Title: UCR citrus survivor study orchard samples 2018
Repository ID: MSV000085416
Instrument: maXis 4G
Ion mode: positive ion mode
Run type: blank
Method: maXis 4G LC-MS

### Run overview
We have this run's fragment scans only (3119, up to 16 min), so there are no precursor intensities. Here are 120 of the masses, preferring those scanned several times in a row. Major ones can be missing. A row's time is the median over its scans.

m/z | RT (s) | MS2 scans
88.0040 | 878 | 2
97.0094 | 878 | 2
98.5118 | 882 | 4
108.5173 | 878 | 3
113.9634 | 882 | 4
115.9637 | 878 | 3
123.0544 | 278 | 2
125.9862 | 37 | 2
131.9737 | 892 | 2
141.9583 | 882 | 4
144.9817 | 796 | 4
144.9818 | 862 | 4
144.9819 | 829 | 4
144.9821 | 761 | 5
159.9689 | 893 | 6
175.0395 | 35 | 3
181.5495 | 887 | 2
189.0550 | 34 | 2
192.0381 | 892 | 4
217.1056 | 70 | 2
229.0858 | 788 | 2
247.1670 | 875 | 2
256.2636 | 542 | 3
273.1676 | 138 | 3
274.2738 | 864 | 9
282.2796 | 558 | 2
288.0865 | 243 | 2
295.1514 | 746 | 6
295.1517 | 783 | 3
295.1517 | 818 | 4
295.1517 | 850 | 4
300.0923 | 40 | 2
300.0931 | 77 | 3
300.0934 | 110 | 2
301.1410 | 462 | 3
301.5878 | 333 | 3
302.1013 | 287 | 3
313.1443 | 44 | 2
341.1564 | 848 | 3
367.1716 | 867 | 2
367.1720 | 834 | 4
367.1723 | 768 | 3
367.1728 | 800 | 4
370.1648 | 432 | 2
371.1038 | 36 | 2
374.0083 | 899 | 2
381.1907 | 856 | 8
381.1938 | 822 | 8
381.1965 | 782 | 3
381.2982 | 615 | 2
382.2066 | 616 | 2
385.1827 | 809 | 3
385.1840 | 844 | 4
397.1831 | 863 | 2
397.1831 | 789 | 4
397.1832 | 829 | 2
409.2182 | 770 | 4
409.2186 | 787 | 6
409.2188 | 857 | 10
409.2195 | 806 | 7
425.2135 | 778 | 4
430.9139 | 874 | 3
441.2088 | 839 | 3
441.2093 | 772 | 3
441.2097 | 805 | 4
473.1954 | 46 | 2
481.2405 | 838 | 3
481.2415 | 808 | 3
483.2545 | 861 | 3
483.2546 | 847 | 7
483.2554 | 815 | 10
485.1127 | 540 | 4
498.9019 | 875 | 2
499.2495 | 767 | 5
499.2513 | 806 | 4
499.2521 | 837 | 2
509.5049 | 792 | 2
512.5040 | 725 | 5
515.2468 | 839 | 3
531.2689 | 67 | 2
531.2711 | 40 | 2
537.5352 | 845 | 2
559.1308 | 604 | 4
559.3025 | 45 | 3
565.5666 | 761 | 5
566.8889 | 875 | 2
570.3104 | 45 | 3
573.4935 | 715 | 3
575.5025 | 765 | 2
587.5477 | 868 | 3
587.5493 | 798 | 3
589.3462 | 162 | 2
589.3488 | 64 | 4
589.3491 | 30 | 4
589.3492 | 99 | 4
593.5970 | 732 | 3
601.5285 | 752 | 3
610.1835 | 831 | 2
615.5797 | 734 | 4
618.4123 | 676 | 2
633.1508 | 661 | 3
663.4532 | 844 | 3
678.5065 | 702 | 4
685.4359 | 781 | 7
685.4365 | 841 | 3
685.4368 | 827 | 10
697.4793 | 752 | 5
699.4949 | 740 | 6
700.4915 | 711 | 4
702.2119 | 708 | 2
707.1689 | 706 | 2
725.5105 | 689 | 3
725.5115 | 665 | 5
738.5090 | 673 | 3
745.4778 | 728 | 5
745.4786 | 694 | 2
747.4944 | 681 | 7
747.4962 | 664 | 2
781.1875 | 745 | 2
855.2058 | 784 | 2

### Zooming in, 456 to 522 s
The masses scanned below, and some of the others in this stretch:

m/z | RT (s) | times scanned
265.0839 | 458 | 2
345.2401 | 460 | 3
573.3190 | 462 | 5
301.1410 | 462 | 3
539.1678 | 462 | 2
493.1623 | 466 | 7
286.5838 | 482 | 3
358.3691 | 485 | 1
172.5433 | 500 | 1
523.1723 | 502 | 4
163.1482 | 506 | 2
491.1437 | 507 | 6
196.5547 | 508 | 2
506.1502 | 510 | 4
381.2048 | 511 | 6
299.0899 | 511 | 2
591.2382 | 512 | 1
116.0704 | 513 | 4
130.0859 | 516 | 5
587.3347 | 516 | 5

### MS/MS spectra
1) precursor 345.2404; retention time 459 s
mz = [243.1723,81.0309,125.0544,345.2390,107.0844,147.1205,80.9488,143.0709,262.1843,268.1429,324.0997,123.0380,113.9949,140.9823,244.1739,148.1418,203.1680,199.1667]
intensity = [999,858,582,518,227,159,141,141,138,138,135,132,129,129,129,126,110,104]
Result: Ion formula probably C20H34NaO3+.

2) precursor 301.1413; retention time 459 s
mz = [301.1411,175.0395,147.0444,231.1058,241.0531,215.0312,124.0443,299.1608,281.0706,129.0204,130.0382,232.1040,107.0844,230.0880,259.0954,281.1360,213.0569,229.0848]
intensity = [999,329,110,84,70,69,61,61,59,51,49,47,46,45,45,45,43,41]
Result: Ion formula probably C16H22NaO4+.

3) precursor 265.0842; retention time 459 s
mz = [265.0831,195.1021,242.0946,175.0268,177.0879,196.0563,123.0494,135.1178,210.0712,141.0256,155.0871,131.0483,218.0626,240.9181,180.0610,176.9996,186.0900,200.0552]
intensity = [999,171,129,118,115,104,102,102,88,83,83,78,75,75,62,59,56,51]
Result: Ion formula C15H14NaO3+; adduct and structure open. This ion alone may not settle the call.

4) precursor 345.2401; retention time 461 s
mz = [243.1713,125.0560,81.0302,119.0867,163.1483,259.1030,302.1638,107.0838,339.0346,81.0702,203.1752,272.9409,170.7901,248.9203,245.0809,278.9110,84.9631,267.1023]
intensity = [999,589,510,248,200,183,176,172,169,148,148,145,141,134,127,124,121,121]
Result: Ion formula probably C20H34NaO3+.

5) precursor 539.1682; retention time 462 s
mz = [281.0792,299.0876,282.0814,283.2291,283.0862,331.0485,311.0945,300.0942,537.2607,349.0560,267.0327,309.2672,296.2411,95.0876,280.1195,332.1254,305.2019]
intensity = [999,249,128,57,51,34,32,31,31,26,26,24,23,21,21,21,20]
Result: Ion formula C30H28NaO8+; adduct and structure open. This scan alone may not settle the call.
Peak assignments:
299.0876: C15H16NaO5+

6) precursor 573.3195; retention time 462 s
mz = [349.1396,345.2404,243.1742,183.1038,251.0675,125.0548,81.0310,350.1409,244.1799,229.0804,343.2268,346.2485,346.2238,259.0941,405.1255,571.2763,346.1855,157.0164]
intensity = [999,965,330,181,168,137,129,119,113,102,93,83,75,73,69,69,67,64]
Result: Ion formula probably C34H46NaO6+.
Peak assignments:
349.1396: C20H22NaO4+
343.2268: C22H31O3+
259.0941: C13H16NaO4+
251.0675: C14H12NaO3+
243.1742: C17H23O+
81.0310: C3H6NaO+

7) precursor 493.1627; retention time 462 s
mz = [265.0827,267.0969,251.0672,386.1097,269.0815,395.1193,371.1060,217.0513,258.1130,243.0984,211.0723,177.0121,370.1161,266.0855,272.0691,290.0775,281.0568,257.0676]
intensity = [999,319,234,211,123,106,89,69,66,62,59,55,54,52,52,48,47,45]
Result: Ion C29H26NaO6+, likely [M+Na]+ of C29H26O6; structure open. This scan alone may not settle the call.
Peak assignments:
281.0568: C18H10NaO2+
269.0815: C16H13O4+
265.0827: C15H14NaO3+
251.0672: C14H12NaO3+
243.0984: C13H16NaO3+
211.0723: C12H12NaO2+

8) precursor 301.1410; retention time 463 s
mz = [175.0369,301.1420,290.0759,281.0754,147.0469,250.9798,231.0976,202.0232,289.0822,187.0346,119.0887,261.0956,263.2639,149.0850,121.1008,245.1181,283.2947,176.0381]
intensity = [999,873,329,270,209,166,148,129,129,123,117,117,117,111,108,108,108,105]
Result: Ion formula probably C16H22NaO4+.

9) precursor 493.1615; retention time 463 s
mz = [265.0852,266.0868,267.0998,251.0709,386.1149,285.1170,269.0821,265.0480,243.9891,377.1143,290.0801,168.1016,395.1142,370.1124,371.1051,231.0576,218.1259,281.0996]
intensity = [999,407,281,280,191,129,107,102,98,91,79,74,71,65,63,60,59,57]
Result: Ion C29H26NaO6+, likely [M+Na]+ of C29H26O6; structure open. This scan alone may not settle the call.
Peak assignments:
386.1149: C24H18O5+•
377.1143: C24H18NaO3+
269.0821: C16H13O4+
267.0998: C15H16NaO3+
265.0852: C17H13O3+
251.0709: C16H11O3+

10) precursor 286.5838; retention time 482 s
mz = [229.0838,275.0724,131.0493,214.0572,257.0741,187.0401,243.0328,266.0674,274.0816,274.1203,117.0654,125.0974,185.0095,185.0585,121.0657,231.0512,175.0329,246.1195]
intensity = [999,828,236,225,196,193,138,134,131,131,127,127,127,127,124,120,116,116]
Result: Unknown.

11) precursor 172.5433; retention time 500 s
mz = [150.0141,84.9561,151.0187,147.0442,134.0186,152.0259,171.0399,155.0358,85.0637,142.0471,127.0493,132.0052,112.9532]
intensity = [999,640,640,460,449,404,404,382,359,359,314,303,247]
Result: No annotation.

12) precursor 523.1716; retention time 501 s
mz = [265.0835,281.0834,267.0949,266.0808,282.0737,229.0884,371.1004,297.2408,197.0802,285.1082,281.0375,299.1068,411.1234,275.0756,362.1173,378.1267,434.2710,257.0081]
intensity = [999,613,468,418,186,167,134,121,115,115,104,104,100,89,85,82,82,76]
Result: Ranked ion formulas (unconfirmed): C22H32N2NaO9S+, score 0.12.

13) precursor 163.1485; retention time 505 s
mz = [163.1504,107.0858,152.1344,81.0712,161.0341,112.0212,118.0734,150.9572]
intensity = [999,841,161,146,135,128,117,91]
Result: Ranked ion formulas (unconfirmed): C12H19+, score 0.23. Losses from the precursor: C4H8 to 107.0858. Small ions: 107.0858 C8H11+.

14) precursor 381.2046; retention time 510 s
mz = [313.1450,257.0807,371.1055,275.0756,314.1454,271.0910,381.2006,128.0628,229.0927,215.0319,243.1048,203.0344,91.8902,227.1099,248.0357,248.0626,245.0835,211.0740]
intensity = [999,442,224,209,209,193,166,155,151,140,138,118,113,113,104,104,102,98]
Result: Ion formula probably C24H29O4+. This scan alone may not settle the call.

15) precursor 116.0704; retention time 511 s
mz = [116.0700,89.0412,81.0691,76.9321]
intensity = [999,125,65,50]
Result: Ion formula probably C5H10NO2+.

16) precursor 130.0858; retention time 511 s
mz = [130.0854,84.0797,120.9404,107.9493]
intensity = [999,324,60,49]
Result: Ion formula probably C6H12NO2+.
Peak assignments:
130.0854: C6H12NO2+ (precursor)
84.0797: C5H10N+ (loss of CH2O2)

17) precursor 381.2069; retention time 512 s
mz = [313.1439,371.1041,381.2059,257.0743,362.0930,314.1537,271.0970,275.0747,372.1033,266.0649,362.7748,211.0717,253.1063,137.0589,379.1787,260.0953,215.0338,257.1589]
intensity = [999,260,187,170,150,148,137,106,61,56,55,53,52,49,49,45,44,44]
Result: Ion C24H29O4+, likely [M+H]+ of C24H28O4; structure open. This scan alone may not settle the call.
Peak assignments:
381.2059: C24H29O4+ (precursor)
313.1439: C19H21O4+ (loss of C5H8)
271.0970: C16H15O4+
215.0338: C12H7O4+
137.0589: C8H9O2+

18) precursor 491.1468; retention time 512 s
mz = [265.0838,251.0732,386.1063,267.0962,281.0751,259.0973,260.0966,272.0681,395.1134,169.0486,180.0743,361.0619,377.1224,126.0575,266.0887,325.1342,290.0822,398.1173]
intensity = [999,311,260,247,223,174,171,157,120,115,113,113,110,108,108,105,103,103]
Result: Ion formula probably C26H28KO7+. This ion alone may not settle the call.
Peak assignments:
395.1134: C22H19O7+ (loss of C4H9K)
361.0619: C23H14KO2+
325.1342: C22H22K+
272.0681: C15H12O5+•
265.0838: C12H18KO4+
260.0966: C17H17K+•
259.0973: C15H15O4+
169.0486: C8H9O4+

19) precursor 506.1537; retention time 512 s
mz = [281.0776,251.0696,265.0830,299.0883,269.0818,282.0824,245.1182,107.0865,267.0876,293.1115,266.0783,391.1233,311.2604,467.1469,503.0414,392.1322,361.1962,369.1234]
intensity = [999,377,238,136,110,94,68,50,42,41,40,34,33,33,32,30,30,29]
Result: Ranked ion formulas (unconfirmed): C24H25N3NaO8+, score 0.13.

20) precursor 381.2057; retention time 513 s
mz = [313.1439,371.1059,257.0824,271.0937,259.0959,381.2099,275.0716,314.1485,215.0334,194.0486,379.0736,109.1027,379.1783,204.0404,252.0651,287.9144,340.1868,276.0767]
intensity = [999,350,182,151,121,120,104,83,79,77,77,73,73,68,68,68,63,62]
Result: Ion C24H29O4+, likely [M+H]+ of C24H28O4; structure open. This scan alone may not settle the call.
Peak assignments:
381.2099: C24H29O4+ (precursor)
313.1439: C19H21O4+ (loss of C5H8)
259.0959: C15H15O4+
215.0334: C12H7O4+
Candidates for C24H28O4 [M+H]+, with the chance of each:
Ponfolin, C=CC(C)(C)Oc1c2c(c(C(C)(C)C=C)c3oc(=O)ccc13)OC(C)(C)C=C2: 39%
Clausarin, C=CC(C)(C)c1cc2c(O)c3c(c(C(C)(C)C=C)c2oc1=O)OC(C)(C)C=C3: 5%
other: 56%

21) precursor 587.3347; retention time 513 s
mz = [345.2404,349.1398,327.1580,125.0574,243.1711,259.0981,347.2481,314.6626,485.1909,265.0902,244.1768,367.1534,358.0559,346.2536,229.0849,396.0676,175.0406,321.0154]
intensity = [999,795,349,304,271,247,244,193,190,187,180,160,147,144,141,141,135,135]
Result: Ion C35H48NaO6+, likely [M+Na]+ of C35H48O6; structure open. This scan alone may not settle the call.
Peak assignments:
367.1534: C22H23O5+
349.1398: C20H22NaO4+
243.1711: C15H24NaO+
229.0849: C14H13O3+
125.0574: C5H10NaO2+

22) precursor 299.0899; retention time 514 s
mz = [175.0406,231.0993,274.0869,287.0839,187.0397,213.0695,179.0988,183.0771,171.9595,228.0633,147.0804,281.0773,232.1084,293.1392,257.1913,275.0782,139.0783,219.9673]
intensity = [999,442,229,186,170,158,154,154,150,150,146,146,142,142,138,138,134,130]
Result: Ion formula probably C15H16NaO5+. This scan alone may not settle the call.

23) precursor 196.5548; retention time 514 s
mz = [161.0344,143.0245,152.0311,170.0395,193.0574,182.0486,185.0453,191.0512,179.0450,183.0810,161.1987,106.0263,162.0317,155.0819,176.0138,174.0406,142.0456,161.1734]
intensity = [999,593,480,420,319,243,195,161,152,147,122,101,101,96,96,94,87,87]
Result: Unknown.

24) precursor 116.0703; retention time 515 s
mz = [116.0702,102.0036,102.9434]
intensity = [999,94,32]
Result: Ion formula probably C5H10NO2+. This scan alone may not settle the call.

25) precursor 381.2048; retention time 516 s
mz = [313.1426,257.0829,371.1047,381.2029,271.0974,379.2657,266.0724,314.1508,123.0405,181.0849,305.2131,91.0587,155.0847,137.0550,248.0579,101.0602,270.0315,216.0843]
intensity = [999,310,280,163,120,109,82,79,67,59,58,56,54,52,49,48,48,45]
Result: Tentatively Clausarin, C=CC(C)(C)c1cc2c(O)c3c(c(C(C)(C)C=C)c2oc1=O)OC(C)(C)C=C3 or a related isomer (C24H28O4, [M+H]+). This scan alone may not settle the call.
Peak assignments:
381.2029: C24H29O4+ (precursor)
313.1426: C19H21O4+ (loss of C5H8)
271.0974: C16H15O4+
181.0849: C10H13O3+
155.0847: C12H11+
101.0602: C5H9O2+
Candidates for C24H28O4 [M+H]+, with the chance of each:
Clausarin, C=CC(C)(C)c1cc2c(O)c3c(c(C(C)(C)C=C)c2oc1=O)OC(C)(C)C=C3: 35%
Kinocoumarin, C=CC(C)(C)C1=Cc2c(c(C(C)(C)C=C)c3oc(=O)ccc3c2O)OC1(C)C: 10%
C=CC(C)(C)c1cc2c3c(c4c(c2oc1=O)C(C)(C)C(C)O4)C=CC(C)(C)O3: 5%
other: 50%

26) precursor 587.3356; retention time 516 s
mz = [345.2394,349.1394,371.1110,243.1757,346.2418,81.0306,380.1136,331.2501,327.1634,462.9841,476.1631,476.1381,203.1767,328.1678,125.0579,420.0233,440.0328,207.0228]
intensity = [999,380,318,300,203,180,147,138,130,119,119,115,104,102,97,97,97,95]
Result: Ion C35H48NaO6+, likely [M+Na]+ of C35H48O6; structure open. This scan alone may not settle the call.
Peak assignments:
349.1394: C20H22NaO4+
345.2394: C20H34NaO3+
328.1678: C20H24O4+•
125.0579: C5H10NaO2+
81.0306: C3H6NaO+

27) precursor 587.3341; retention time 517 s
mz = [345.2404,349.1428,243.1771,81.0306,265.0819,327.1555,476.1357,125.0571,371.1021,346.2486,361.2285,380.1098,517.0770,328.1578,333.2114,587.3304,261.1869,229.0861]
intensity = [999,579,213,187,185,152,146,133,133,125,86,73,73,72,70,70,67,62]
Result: Ion C35H48NaO6+, likely [M+Na]+ of C35H48O6; structure open.
Peak assignments:
587.3304: C35H48NaO6+ (precursor)
349.1428: C22H21O4+
327.1555: C18H24NaO4+
265.0819: C15H14NaO3+
229.0861: C14H13O3+
125.0571: C5H10NaO2+
81.0306: C3H6NaO+

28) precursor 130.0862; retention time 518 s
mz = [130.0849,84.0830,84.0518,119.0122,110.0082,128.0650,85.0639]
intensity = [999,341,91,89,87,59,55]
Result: Ion formula C6H12NO2+; adduct and structure open.

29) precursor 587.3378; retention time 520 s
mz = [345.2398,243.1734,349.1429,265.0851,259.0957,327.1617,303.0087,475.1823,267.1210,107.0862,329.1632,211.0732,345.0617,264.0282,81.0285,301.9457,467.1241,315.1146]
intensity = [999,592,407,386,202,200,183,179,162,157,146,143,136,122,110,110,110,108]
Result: Ion C35H48NaO6+, likely [M+Na]+ of C35H48O6; structure open. This scan alone may not settle the call.
Peak assignments:
349.1429: C22H21O4+
345.2398: C20H34NaO3+
267.1210: C12H20NaO5+
265.0851: C17H13O3+
259.0957: C15H15O4+
243.1734: C17H23O+
211.0732: C12H12NaO2+
107.0862: C8H11+

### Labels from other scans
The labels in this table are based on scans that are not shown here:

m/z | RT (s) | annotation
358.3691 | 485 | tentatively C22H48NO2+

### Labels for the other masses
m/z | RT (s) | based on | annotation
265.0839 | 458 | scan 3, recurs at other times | probably C15H14NaO3+ (perhaps background, or a peak's tail)
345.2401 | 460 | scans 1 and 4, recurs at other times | tentatively C20H34NaO3+ (perhaps background, or a peak's tail)
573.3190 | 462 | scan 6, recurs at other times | tentatively C34H46NaO6+ (perhaps background, or a peak's tail)
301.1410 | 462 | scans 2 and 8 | tentatively C16H22NaO4+
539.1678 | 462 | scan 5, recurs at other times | probably C30H28NaO8+ (perhaps background, or a peak's tail)
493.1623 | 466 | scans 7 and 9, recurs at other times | probably C29H26O6 [M+Na]+ (perhaps background, or a peak's tail)
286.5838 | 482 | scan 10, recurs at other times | unassigned (perhaps background, or a peak's tail)
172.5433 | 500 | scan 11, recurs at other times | unassigned (perhaps background, or a peak's tail)
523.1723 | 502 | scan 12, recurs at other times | unassigned (perhaps background, or a peak's tail)
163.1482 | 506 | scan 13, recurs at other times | unassigned (perhaps background, or a peak's tail)
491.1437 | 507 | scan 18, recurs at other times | tentatively C26H28KO7+ (perhaps background, or a peak's tail)
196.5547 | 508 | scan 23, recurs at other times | unassigned (perhaps background, or a peak's tail)
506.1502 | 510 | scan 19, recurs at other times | unassigned (perhaps background, or a peak's tail)
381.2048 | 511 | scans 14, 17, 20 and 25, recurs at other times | tentatively Clausarin or an isomer, C24H28O4 [M+H]+ (perhaps background, or a peak's tail)
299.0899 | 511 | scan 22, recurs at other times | tentatively C15H16NaO5+ (perhaps background, or a peak's tail)
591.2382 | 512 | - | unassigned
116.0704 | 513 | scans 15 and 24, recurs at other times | tentatively C5H10NO2+ (perhaps background, or a peak's tail)
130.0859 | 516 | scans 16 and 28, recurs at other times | tentatively C6H12NO2+ (perhaps background, or a peak's tail)
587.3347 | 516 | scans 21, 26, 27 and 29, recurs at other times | probably C35H48O6 [M+Na]+ (perhaps background, or a peak's tail)